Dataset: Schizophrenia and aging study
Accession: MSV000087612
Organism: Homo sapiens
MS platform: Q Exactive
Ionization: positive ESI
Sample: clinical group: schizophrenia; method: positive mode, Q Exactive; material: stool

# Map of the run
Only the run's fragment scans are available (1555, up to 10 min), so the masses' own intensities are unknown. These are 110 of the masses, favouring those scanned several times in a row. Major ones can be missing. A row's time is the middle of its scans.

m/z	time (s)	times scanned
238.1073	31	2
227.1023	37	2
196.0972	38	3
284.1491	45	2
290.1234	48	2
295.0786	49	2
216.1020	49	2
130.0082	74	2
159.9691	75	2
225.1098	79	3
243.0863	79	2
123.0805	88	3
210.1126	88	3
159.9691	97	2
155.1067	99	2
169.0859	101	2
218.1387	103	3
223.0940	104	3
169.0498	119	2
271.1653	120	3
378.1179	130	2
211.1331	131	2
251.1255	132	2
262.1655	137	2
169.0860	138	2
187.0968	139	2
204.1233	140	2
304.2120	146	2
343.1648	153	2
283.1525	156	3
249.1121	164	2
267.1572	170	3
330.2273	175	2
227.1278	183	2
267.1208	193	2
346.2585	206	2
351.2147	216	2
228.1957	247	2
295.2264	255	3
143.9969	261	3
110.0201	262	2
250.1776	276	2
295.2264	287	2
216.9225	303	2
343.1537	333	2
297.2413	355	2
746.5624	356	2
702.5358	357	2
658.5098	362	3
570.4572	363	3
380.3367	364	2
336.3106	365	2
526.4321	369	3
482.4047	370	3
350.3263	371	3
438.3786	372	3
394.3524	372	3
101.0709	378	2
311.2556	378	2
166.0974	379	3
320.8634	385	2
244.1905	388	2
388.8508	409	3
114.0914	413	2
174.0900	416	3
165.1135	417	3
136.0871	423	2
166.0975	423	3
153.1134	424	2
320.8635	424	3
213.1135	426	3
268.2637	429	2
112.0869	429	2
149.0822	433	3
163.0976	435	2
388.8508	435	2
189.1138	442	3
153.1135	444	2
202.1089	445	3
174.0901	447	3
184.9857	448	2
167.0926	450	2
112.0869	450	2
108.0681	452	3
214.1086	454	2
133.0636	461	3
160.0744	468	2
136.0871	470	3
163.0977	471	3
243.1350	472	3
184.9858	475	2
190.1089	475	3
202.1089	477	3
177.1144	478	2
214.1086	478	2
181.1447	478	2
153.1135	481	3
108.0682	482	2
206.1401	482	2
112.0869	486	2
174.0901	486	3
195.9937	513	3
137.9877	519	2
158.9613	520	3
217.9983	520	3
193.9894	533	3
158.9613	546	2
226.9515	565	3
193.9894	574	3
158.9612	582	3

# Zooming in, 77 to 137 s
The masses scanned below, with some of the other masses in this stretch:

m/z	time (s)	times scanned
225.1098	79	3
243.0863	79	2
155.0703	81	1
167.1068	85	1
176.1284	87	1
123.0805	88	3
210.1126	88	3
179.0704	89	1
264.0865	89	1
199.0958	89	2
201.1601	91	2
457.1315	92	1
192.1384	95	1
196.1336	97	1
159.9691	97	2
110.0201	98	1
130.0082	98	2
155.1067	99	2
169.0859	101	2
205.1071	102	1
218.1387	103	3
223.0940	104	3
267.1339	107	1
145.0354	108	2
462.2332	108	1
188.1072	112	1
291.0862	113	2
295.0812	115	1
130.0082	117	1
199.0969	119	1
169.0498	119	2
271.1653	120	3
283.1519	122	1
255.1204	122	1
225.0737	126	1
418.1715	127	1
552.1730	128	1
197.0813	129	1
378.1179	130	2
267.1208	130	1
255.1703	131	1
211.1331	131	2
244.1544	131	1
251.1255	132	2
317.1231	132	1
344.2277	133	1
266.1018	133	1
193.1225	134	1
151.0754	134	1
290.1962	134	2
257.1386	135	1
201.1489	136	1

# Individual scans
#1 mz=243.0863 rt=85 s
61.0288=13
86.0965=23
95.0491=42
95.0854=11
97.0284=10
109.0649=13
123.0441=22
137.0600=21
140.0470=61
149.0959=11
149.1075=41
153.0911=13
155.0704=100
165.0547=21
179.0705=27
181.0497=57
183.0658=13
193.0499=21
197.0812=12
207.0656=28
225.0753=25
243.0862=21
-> C11H15O6+ fits the precursor's mass; [M+H]+ of C11H14O6. Structure not assigned.

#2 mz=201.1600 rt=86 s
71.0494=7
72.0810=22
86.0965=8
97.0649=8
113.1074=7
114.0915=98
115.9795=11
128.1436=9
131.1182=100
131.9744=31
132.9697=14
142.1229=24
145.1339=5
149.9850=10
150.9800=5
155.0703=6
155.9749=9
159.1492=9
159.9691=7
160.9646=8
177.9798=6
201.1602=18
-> Likely formula C10H20N2O2 ([M+H]+, ion C10H21N2O2+).

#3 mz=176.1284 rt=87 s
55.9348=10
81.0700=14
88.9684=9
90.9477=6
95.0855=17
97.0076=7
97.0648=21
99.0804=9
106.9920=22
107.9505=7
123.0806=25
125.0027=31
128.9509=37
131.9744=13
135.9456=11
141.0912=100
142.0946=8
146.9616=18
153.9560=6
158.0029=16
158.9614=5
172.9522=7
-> Fragments: 141.0912 C8H13O2+, 123.0806 C8H11O+, 97.0648 C6H9O+. Likely formula C8H14O3 ([M+NH4]+, ion C8H18NO3+).
Structure candidates for C8H14O3 [M+NH4]+, most likely first: 5-ethyl-5-[(1R)-1-hydroxyethyl]oxolan-2-one, CCC1(C(C)O)CCC(=O)O1, p=0.05 | 4-ethyl-5-oxohexanoic acid, CCC(CCC(=O)O)C(C)=O, p=0.05 | 6-(1-hydroxyethyl)-5-methyloxan-2-one, CC(O)C1OC(=O)CCC1C, p=0.04 | something else, p=0.86

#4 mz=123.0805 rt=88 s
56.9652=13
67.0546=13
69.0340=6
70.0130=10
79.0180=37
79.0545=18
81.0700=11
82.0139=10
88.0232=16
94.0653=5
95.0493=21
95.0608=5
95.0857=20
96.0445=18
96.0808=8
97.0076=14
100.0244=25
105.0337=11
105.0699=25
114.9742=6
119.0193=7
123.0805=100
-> Assigned ions: 105.0699 C8H9+, 95.0857 C7H11+, 95.0493 C6H7O+, 79.0545 C6H7+, 79.0180 C5H3O+, 67.0546 C5H7+. Likely formula C8H10O ([M+H]+, ion C8H11O+).

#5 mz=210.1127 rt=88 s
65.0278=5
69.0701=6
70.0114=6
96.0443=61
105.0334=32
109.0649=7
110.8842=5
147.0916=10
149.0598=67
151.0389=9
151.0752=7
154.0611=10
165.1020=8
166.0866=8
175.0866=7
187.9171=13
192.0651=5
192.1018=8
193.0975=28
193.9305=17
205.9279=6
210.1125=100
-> Assigned ions: 149.0598 C9H9O2+, 105.0334 C7H5O+, 96.0443 C5H6NO+. Composition C11H16NO3+; not identified further.

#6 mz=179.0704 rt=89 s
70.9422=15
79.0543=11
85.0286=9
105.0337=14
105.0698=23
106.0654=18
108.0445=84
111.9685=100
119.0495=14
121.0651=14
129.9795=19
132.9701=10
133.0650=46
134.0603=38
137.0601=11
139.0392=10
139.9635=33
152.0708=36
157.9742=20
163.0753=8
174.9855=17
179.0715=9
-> Assigned product ions: 133.0650 C9H9O+, 105.0698 C8H9+. Likely formula C10H10O3 ([M+H]+, ion C10H11O3+). Some main peaks are unassigned, so the spectrum may be mixed.

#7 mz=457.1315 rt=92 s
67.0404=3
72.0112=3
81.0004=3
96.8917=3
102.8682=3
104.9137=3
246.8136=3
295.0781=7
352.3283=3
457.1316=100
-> Best ion formula, uncertain: C18H26NaO12+.

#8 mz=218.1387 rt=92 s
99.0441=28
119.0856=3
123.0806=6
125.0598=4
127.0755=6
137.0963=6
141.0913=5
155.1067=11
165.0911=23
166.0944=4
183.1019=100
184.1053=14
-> Assigned ions: 183.1019 C10H15O3+, 99.0441 C5H7O2+. Likely formula C10H16O4 ([M+NH4]+, ion C10H20NO4+).
Structure candidates for C10H16O4 [M+NH4]+, most likely first: 6,9-dioxo-decanoic acid, CC(=O)CCC(=O)CCCCC(=O)O, p=0.18 | something else, p=0.82

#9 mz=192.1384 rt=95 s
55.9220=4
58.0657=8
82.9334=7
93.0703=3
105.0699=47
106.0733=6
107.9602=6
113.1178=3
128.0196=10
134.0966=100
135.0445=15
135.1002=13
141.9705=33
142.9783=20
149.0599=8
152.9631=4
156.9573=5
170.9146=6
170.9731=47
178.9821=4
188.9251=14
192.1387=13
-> Peaks explained: 134.0966 C9H12N+, 105.0699 C8H9+, 58.0657 C3H8N+. Likely formula C12H17NO ([M+H]+, ion C12H18NO+).

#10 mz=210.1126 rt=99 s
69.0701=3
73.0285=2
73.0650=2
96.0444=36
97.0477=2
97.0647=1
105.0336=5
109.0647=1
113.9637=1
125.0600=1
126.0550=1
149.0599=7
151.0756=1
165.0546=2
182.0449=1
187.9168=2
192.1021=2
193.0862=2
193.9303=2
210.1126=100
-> Assigned ions: 149.0599 C9H9O2+, 105.0336 C7H5O+, 96.0444 C5H6NO+, 69.0701 C5H9+. Composition C11H16NO3+; not identified further.

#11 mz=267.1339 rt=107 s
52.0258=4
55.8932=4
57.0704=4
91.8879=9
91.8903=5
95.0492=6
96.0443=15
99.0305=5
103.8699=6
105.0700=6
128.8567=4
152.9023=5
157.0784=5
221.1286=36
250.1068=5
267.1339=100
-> Peaks explained: 221.1286 C12H17N2O2+, 105.0700 C8H9+, 96.0443 C5H6NO+, 95.0492 C6H7O+. Likely formula C13H18N2O4 ([M+H]+, ion C13H19N2O4+).

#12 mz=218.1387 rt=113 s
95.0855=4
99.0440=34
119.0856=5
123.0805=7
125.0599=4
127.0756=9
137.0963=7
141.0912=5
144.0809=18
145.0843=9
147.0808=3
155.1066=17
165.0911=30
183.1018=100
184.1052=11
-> Assigned ions: 183.1018 C10H15O3+, 165.0911 C10H13O2+, 99.0440 C5H7O2+. Likely formula C10H16O4 ([M+NH4]+, ion C10H20NO4+).
Structure candidates for C10H16O4 [M+NH4]+, most likely first: 6,9-dioxo-decanoic acid, CC(=O)CCC(=O)CCCCC(=O)O, p=0.17 | something else, p=0.83

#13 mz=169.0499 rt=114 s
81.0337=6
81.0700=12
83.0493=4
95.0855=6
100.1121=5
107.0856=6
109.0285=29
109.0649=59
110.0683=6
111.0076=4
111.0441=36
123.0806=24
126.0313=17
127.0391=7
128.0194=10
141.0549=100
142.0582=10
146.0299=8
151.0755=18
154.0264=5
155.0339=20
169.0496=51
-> Fragment formulas: 155.0339 C7H7O4+, 141.0549 C7H9O3+, 127.0391 C6H7O3+, 111.0441 C6H7O2+, 109.0285 C6H5O2+, 81.0700 C6H9+. Likely formula C8H8O4 ([M+H]+, ion C8H9O4+).
Structure candidates for C8H8O4 [M+H]+, most likely first: 2,6-Dimethoxyquinone, COC1=CC(=O)C=C(OC)C1=O, p=0.25 | 2,5-Dimethoxy-1,4-benzoquinone, COC1=CC(=O)C(OC)=CC1=O, p=0.19 | 2,3-Dimethoxy-1,4-benzoquinone, COC1=C(OC)C(=O)C=CC1=O, p=0.07 | 4,5-dimethoxycyclohexa-3,5-diene-1,2-dione, COC1=CC(=O)C(=O)C=C1OC, p=0.04 | 3,5-dimethoxycyclohexa-3,5-diene-1,2-dione, COC1=CC(=O)C(=O)C(OC)=C1, p=0.03 | something else, p=0.42

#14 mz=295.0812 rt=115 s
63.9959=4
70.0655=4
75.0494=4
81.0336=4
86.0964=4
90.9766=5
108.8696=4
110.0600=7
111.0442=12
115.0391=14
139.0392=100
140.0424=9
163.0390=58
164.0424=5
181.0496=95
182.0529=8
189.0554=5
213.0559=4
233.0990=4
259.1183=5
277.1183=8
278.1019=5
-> Best ion formula, uncertain: C14H15O7+.

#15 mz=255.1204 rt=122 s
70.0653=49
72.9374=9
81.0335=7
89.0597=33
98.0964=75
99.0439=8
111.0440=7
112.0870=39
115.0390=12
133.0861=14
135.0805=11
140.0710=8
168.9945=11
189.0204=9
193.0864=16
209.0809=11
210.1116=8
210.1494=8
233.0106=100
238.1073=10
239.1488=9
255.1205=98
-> Small ions: 133.0861 C6H13O3+, 112.0870 C5H10N3+, 98.0964 C6H12N+, 89.0597 C4H9O2+, 70.0653 C4H8N+.

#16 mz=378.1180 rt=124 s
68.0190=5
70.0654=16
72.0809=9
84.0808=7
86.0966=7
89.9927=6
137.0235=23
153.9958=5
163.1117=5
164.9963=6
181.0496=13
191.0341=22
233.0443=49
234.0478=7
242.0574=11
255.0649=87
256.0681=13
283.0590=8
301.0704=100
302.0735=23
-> Assigned product ions: 301.0704 C16H13O6+, 255.0649 C15H11O4+, 233.0443 C12H9O5+. Likely formula C18H16O8 ([M+NH4]+, ion C18H20NO8+).

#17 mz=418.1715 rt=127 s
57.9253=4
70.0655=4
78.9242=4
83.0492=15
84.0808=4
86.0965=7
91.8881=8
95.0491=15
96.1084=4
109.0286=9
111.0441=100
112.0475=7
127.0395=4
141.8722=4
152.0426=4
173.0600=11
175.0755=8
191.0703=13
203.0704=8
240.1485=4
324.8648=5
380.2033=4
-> Peaks explained: 111.0441 C6H7O2+, 95.0491 C6H7O+. Likely formula C18H24O10 ([M+NH4]+, ion C18H28NO10+).
Structure candidates for C18H24O10 [M+NH4]+, most likely first: OCc1ccc(COCc2ccc(COC3OC(CO)C(O)C(O)C3O)o2)o1 (in silico), p=0.15 | something else, p=0.85

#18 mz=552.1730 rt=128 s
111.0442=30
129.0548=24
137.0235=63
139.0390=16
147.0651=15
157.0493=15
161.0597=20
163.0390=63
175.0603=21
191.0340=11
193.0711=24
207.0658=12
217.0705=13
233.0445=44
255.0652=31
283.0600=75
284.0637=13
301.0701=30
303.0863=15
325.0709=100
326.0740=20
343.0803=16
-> Assigned product ions: 325.0709 C18H13O6+, 283.0600 C16H11O5+, 137.0235 C7H5O3+. Best ion formula, uncertain: C25H30NO13+.

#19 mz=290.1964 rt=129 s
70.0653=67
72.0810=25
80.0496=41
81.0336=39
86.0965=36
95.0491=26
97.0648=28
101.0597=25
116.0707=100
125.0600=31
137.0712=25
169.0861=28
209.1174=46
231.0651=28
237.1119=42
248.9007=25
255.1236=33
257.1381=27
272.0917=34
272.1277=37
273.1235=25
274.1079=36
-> Best ion formula, uncertain: C14H28NO5+. This scan alone may not settle the call.

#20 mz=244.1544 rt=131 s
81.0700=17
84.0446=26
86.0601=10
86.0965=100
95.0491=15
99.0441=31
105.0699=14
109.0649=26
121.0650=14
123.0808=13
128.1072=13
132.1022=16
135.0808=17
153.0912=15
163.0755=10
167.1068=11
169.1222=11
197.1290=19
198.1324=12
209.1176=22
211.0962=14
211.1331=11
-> Fragment formulas: 99.0441 C5H7O2+, 86.0965 C5H12N+. Best ion formula, uncertain: C12H22NO4+.

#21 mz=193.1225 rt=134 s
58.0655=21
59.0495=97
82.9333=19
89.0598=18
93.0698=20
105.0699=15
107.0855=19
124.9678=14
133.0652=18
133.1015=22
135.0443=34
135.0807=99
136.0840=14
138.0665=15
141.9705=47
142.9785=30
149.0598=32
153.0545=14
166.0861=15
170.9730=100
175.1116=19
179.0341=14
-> Peaks explained: 135.0807 C9H11O+, 135.0443 C8H7O2+, 59.0495 C3H7O+. Best ion formula, uncertain: C12H17O2+.

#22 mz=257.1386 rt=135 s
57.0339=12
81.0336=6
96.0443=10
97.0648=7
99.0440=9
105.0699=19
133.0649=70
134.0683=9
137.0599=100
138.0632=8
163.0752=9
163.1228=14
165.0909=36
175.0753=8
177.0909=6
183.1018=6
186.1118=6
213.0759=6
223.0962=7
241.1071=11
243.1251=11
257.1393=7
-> Fragment formulas: 165.0909 C10H13O2+, 137.0599 C8H9O2+, 133.0649 C9H9O+. [M+H]+ of C13H20O5; best candidate, uncertain: 2-[4-(3-Hydroxypropyl)-2-methoxyphenoxy]-1,3-propanediol, COc1cc(CCCO)ccc1OC(CO)CO.
Structure candidates for C13H20O5 [M+H]+, most likely first: 2-[4-(3-Hydroxypropyl)-2-methoxyphenoxy]-1,3-propanediol, COc1cc(CCCO)ccc1OC(CO)CO, p=0.59 | something else, p=0.41

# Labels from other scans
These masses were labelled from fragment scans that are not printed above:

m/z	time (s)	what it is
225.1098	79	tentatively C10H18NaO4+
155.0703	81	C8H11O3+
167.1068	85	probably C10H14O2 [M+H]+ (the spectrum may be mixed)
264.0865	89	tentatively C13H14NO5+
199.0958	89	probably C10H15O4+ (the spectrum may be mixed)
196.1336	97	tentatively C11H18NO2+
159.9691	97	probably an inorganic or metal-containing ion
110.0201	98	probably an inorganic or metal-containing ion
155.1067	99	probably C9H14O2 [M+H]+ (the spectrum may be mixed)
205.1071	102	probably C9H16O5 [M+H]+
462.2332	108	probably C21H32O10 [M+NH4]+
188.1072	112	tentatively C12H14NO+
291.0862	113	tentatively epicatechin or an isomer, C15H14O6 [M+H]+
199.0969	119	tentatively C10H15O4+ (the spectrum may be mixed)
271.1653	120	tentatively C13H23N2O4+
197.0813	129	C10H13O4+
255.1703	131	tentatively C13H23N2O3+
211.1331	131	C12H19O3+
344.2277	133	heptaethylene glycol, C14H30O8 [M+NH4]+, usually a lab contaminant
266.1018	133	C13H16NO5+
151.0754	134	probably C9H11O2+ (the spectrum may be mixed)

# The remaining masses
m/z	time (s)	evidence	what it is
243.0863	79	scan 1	probably C11H14O6 [M+H]+
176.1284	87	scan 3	probably C8H14O3 [M+NH4]+
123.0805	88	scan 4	probably C8H10O [M+H]+
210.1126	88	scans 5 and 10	C11H16NO3+
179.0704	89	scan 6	probably C10H10O3 [M+H]+ (the spectrum may be mixed)
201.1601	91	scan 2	probably C10H20N2O2 [M+H]+
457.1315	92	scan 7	tentatively C18H26NaO12+
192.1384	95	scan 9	probably C12H17NO [M+H]+
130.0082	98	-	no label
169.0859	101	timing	probably [M+H-2H2O]+ of the molecule that gives 205.1071 (C9H16O5)
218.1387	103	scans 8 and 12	probably C10H16O4 [M+NH4]+
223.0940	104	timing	probably [M+Na]+ of the molecule that gives 218.1387 (C10H16O4)
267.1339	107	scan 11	probably C13H18N2O4 [M+H]+
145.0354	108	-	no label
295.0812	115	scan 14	tentatively C14H15O7+
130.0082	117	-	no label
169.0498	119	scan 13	probably C8H8O4 [M+H]+
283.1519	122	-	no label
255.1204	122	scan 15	no label
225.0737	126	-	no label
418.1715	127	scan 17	probably C18H24O10 [M+NH4]+
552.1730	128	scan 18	tentatively C25H30NO13+
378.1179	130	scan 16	probably C18H16O8 [M+NH4]+
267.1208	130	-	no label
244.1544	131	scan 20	tentatively C12H22NO4+
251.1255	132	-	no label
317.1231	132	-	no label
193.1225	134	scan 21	tentatively C12H17O2+
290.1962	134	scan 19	tentatively C14H28NO5+
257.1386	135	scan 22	tentatively 2-[4-(3-Hydroxypropyl)-2-methoxyphenoxy]-1,3-propanediol, C13H20O5 [M+H]+
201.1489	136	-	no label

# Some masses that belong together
- At 102 s, 2 masses probably come from one molecule, C9H16O5: 205.1071 [M+H]+ and 169.0859 [M+H-2H2O]+.
- At 103 s, 2 masses probably come from one molecule, C10H16O4: 218.1387 [M+NH4]+ and 223.0940 [M+Na]+.